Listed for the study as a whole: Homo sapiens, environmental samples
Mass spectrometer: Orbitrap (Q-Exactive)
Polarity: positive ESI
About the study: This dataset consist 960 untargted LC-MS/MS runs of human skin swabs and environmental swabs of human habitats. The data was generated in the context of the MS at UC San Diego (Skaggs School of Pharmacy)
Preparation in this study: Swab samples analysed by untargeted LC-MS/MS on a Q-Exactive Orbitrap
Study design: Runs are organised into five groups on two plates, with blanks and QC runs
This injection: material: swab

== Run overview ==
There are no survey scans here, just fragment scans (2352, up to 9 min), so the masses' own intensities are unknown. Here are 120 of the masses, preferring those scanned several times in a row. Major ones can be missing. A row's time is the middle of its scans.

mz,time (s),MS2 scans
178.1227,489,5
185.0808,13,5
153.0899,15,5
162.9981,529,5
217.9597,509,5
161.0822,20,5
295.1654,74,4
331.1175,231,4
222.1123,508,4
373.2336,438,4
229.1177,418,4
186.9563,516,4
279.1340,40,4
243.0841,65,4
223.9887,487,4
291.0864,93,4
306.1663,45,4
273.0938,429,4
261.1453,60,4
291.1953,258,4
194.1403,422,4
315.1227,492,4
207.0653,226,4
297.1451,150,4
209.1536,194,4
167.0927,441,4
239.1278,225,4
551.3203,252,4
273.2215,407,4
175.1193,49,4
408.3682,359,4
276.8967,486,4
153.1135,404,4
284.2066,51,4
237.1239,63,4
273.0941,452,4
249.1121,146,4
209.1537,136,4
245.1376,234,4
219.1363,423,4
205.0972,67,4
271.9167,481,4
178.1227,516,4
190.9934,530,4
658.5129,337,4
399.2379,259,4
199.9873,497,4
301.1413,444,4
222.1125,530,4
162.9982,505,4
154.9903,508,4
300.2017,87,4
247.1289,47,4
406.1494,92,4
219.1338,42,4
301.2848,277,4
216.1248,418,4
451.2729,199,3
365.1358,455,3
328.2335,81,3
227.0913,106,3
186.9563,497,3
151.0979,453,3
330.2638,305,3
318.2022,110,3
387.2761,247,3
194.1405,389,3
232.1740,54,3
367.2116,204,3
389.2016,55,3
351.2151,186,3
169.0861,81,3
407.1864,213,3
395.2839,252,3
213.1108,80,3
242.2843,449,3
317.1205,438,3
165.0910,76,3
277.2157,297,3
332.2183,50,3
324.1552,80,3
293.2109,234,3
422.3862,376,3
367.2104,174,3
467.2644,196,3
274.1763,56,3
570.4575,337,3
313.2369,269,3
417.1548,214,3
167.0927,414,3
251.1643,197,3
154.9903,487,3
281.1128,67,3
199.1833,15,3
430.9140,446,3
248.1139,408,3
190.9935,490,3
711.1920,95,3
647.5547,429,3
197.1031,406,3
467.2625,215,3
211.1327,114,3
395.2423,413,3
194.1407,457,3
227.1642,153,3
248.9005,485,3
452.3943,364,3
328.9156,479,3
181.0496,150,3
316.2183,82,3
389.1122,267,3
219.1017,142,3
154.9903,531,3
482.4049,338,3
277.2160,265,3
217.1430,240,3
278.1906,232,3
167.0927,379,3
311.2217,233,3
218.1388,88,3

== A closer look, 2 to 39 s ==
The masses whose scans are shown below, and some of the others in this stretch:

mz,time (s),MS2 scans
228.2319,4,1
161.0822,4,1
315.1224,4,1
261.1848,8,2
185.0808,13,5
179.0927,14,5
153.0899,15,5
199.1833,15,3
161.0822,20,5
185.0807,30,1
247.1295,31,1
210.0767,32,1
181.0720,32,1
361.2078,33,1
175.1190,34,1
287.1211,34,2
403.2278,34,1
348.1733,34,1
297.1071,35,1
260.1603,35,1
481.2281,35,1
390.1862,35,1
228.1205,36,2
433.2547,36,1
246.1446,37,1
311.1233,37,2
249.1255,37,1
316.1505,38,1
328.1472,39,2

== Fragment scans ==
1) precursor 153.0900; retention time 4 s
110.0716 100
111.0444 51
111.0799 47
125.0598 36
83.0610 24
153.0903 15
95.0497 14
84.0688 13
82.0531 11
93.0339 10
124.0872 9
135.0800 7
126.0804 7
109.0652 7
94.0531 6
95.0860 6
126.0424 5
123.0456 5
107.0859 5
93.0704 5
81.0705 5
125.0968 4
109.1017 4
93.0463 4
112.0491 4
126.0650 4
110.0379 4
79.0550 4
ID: Mass differences fit C2H4 to 125.0598, C2H2O to 111.0799. Low-mass fragments fit 125.0598 C7H9O2+, 111.0444 C6H7O2+, 109.0652 C7H9O+, 95.0860 C7H11+, 95.0497 C6H7O+, 93.0339 C6H5O+, 83.0610 C4H7N2+.

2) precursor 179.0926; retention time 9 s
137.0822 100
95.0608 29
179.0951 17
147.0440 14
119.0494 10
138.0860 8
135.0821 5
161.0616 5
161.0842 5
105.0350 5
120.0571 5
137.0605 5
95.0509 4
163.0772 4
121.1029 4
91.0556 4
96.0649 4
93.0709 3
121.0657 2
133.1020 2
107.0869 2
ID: Ion formula probably C8H11N4O+. A better scan would help confirm this.
Peak formulas, by exact mass:
137.0822 = C6H9N4+ loss of C2H2O
95.0608 = C5H7N2+ loss of C3H4N2O

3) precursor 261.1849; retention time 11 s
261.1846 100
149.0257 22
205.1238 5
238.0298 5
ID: Ion formula probably C17H25O2+. A better scan would help confirm this.

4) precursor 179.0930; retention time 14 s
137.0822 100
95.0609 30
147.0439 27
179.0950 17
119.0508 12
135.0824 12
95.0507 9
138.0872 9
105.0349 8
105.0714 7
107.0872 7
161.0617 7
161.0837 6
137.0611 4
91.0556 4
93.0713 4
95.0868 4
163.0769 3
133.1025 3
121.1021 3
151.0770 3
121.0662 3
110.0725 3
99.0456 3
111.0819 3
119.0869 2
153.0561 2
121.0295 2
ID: Ion formula probably C8H11N4O+. A better scan would help confirm this.
Peak formulas, by exact mass:
179.0950 = C8H11N4O+ (precursor)
137.0822 = C6H9N4+ loss of C2H2O
95.0609 = C5H7N2+ loss of C3H4N2O

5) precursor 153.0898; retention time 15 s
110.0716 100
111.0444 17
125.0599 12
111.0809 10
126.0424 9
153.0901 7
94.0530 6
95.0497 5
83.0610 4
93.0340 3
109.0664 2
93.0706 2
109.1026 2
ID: Likely formula C9H12O2 ([M+H]+, ion C9H13O2+).

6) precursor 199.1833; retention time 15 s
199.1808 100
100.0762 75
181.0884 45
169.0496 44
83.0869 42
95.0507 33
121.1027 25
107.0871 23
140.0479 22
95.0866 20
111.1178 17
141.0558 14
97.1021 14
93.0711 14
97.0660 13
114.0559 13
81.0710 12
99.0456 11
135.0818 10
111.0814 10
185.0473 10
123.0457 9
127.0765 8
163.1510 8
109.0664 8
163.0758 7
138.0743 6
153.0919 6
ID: Low-mass fragments fit 111.0814 C7H11O+.

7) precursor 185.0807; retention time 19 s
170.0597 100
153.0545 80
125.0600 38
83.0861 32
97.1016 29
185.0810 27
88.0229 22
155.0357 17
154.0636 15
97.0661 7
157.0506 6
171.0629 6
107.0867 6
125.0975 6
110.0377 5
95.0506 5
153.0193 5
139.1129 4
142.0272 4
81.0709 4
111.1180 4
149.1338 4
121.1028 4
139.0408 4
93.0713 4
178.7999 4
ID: Likely formula C9H12O4 ([M+H]+, ion C9H13O4+). Likely class: Phenols.
Peak formulas, by exact mass:
185.0810 = C9H13O4+ (precursor)
157.0506 = C7H9O4+ loss of C2H4
153.0545 = C8H9O3+ loss of CH4O
125.0600 = C7H9O2+ loss of C2H4O2
97.1016 = C7H13+ loss of C2O4
83.0861 = C6H11+
81.0709 = C6H9+

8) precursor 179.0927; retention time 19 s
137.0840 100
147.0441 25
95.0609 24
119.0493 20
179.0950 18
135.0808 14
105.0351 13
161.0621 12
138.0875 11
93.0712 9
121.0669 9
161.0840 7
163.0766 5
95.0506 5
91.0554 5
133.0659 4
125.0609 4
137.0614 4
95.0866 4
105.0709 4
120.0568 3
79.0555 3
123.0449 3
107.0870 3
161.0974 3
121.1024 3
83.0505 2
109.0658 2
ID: Ion formula probably C8H11N4O+. A better scan would help confirm this.

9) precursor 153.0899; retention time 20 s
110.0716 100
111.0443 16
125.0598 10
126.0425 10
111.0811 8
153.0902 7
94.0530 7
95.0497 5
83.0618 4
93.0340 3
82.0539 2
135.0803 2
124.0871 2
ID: Likely formula C9H12O2 ([M+H]+, ion C9H13O2+).

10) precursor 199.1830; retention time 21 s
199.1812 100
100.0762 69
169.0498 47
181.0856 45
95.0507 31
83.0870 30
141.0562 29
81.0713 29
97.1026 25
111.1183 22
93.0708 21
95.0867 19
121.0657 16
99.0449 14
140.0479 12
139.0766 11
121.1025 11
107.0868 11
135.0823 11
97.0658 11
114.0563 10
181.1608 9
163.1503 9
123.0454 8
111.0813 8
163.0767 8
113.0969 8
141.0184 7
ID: Low-mass fragments fit 113.0969 C7H13O+, 111.0813 C7H11O+.

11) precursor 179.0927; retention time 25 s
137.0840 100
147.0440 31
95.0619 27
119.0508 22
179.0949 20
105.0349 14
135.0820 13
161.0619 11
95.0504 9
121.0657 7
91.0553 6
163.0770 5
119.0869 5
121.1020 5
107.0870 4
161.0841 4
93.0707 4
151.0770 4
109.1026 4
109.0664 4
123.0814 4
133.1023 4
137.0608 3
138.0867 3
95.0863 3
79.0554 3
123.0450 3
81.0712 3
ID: Ion formula probably C8H11N4O+. A better scan would help confirm this.

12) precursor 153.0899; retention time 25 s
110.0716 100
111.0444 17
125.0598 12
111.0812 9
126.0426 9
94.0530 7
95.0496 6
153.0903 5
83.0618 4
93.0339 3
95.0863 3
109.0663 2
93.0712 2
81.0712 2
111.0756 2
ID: Likely formula C9H12O2 ([M+H]+, ion C9H13O2+).

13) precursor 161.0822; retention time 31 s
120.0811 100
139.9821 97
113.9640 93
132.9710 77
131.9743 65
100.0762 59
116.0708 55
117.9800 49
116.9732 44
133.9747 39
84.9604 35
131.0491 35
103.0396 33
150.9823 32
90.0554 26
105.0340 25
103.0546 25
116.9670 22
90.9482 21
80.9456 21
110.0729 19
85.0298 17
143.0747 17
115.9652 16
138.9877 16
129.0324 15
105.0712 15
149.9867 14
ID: Ion formula C8H9N4+; adduct and structure open. A better scan would help confirm this. Much of the strong signal is not assigned to this ion.

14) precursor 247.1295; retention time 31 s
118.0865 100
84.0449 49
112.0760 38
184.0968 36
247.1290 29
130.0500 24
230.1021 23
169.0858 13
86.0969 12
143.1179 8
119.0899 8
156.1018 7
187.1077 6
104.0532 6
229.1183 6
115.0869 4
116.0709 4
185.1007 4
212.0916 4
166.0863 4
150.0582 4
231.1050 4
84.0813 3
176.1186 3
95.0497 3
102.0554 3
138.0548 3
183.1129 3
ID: Likely formula C10H18N2O5 ([M+H]+, ion C10H19N2O5+). Likely class: Carboxylic acids and derivatives. A better scan would help confirm this.
Peak formulas, by exact mass:
247.1290 = C10H19N2O5+ (precursor)
230.1021 = C10H16NO5+ loss of NH3
229.1183 = C10H17N2O4+ loss of H2O
187.1077 = C8H15N2O3+ loss of C2H4O2
184.0968 = C9H14NO3+ loss of CH5NO2
169.0858 = C9H13O3+ loss of CH6N2O2
156.1018 = C8H14NO2+ loss of C2H5NO3
143.1179 = C7H15N2O+
130.0500 = C5H8NO3+
118.0865 = C5H12NO2+
112.0760 = C6H10NO+
86.0969 = C5H12N+
84.0449 = C4H6NO+
Candidates for C10H18N2O5 [M+H]+, with the chance of each:
gamma-glutamylvaline, CC(C)C(NC(=O)CCC(N)C(=O)O)C(=O)O 0.06
2-amino-5-[[(1S)-1-carboxybutyl]amino]-5-oxopentanoic acid, CCCC(NC(=O)CCC(N)C(=O)O)C(=O)O 0.05
not listed 0.89

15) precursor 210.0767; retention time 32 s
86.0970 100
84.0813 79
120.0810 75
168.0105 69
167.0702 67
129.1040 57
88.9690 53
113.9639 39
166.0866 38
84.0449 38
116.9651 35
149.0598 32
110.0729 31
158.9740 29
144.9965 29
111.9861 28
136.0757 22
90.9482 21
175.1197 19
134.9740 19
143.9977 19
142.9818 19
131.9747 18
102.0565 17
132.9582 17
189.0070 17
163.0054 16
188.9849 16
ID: Ion formula probably C10H12NO4+. Much of the strong signal is not assigned to this ion.

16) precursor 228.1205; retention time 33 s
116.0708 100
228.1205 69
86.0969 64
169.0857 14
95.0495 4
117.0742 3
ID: Tentatively Dexpanthenol, CC(C)(CO)C(O)C(=O)NCCCO or a related isomer (C9H19NO4, [M+Na]+). Another ion of the same compound would help confirm this.
Peak formulas, by exact mass:
228.1205 = C9H19NNaO4+ (precursor)
169.0857 = C9H13O3+
116.0708 = C5H10NO2+
86.0969 = C5H12N+

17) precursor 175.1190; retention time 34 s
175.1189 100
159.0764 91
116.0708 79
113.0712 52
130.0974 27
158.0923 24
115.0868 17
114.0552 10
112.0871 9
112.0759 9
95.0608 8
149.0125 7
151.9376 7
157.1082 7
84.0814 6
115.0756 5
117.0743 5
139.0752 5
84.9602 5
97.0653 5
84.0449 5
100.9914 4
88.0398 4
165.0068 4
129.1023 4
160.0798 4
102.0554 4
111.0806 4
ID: Ion formula C6H15N4O2+; adduct and structure open.
Peak formulas, by exact mass:
175.1189 = C6H15N4O2+ (precursor)
158.0923 = C6H12N3O2+ loss of NH3
157.1082 = C6H13N4O+ loss of H2O
130.0974 = C5H12N3O+ loss of CH3NO
116.0708 = C5H10NO2+ loss of CH5N3
115.0868 = C5H11N2O+ loss of CH4N2O
114.0552 = C5H8NO2+ loss of CH7N3
113.0712 = C5H9N2O+ loss of CH6N2O
112.0871 = C5H10N3+ loss of CH5NO2
95.0608 = C5H7N2+
88.0398 = C3H6NO2+ loss of C3H9N3
84.0814 = C5H10N+ loss of CH5N3O2
84.0449 = C4H6NO+ loss of C2H9N3O

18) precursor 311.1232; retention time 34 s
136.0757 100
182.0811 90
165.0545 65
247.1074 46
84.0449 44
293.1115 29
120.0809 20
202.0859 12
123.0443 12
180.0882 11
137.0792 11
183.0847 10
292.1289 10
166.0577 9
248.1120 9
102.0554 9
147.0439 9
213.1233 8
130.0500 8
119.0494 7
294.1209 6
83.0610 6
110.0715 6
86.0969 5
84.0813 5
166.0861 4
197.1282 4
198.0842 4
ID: Likely Glutamyltyrosine, NC(CCC(=O)NC(Cc1ccc(O)cc1)C(=O)O)C(=O)O (C14H18N2O6, [M+H]+). Likely class: Carboxylic acids and derivatives.
Peak formulas, by exact mass:
247.1074 = C13H15N2O3+ loss of CH2O2 + H2O
213.1233 = C10H17N2O3+ loss of C4H2O3
202.0859 = C12H12NO2+
182.0811 = C9H12NO3+ from *NC(Cc1ccc(O)cc1)C(=O)O
166.0861 = C9H12NO2+
165.0545 = C9H9O3+ from *C(Cc1ccc(O)cc1)C(=O)O
147.0439 = C9H7O2+
136.0757 = C8H10NO+ tyrosine immonium
130.0500 = C5H8NO3+ from *C(=O)CCC(N)C(=O)O
123.0443 = C7H7O2+
120.0809 = C8H10N+ phenylalanine immonium
119.0494 = C8H7O+
102.0554 = C4H8NO2+ from *CCC(N)C(=O)O
86.0969 = C5H12N+
84.0813 = C5H10N+
84.0449 = C4H6NO+
83.0610 = C4H7N2+
Candidates for C14H18N2O6 [M+H]+, with the chance of each:
Glutamyltyrosine, NC(CCC(=O)NC(Cc1ccc(O)cc1)C(=O)O)C(=O)O 0.87
not listed 0.13

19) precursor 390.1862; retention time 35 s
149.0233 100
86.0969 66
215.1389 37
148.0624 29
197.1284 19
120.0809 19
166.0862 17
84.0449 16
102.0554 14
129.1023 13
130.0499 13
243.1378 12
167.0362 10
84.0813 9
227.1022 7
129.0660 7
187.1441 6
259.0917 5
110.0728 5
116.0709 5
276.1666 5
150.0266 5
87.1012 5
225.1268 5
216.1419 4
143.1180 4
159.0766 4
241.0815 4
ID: Tentatively Leu-Glu-Glu, CC(C)CC(N)C(=O)NC(CCC(=O)O)C(=O)NC(CCC(=O)O)C(=O)O or a related isomer (C16H27N3O8, [M+H]+).
Peak formulas, by exact mass:
259.0917 = C10H15N2O6+
243.1378 = C14H17N3O+•
227.1022 = C10H15N2O4+
215.1389 = C10H19N2O3+
197.1284 = C10H17N2O2+
187.1441 = C9H19N2O2+
166.0862 = C9H12NO2+
149.0233 = C8H5O3+
148.0624 = C8H8N2O+•
130.0499 = C5H8NO3+
129.1023 = C6H13N2O+
129.0660 = C5H9N2O2+
120.0809 = C8H10N+
116.0709 = C5H10NO2+
102.0554 = C4H8NO2+
86.0969 = C5H12N+
84.0813 = C5H10N+
84.0449 = C4H6NO+
Candidates for C16H27N3O8 [M+H]+, with the chance of each:
Leu-Glu-Glu, CC(C)CC(N)C(=O)NC(CCC(=O)O)C(=O)NC(CCC(=O)O)C(=O)O 0.12
not listed 0.88

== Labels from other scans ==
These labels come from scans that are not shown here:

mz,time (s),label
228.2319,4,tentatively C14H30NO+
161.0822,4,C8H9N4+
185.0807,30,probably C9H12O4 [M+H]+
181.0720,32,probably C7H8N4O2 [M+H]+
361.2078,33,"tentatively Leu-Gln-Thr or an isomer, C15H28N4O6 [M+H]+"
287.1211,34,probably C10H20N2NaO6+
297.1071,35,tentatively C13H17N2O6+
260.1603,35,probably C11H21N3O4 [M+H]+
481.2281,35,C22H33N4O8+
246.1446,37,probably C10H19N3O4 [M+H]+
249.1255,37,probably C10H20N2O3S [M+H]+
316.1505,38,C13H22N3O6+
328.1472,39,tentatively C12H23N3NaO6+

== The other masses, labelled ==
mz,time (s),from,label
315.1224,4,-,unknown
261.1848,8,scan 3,tentatively C17H25O2+
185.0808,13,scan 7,probably C9H12O4 [M+H]+
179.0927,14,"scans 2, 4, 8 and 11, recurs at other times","tentatively C8H11N4O+ (perhaps background, or a peak's tail)"
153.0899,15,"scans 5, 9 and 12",probably C9H12O2 [M+H]+
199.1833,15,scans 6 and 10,unknown
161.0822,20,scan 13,probably C8H9N4+ (the spectrum may be mixed)
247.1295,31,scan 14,probably C10H18N2O5 [M+H]+
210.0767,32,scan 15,tentatively C10H12NO4+ (the spectrum may be mixed)
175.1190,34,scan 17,C6H15N4O2+
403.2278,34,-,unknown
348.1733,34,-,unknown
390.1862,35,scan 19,"tentatively Leu-Glu-Glu or an isomer, C16H27N3O8 [M+H]+"
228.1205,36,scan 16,"tentatively Dexpanthenol or an isomer, C9H19NO4 [M+Na]+"
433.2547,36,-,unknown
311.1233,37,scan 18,"likely Glutamyltyrosine, C14H18N2O6 [M+H]+"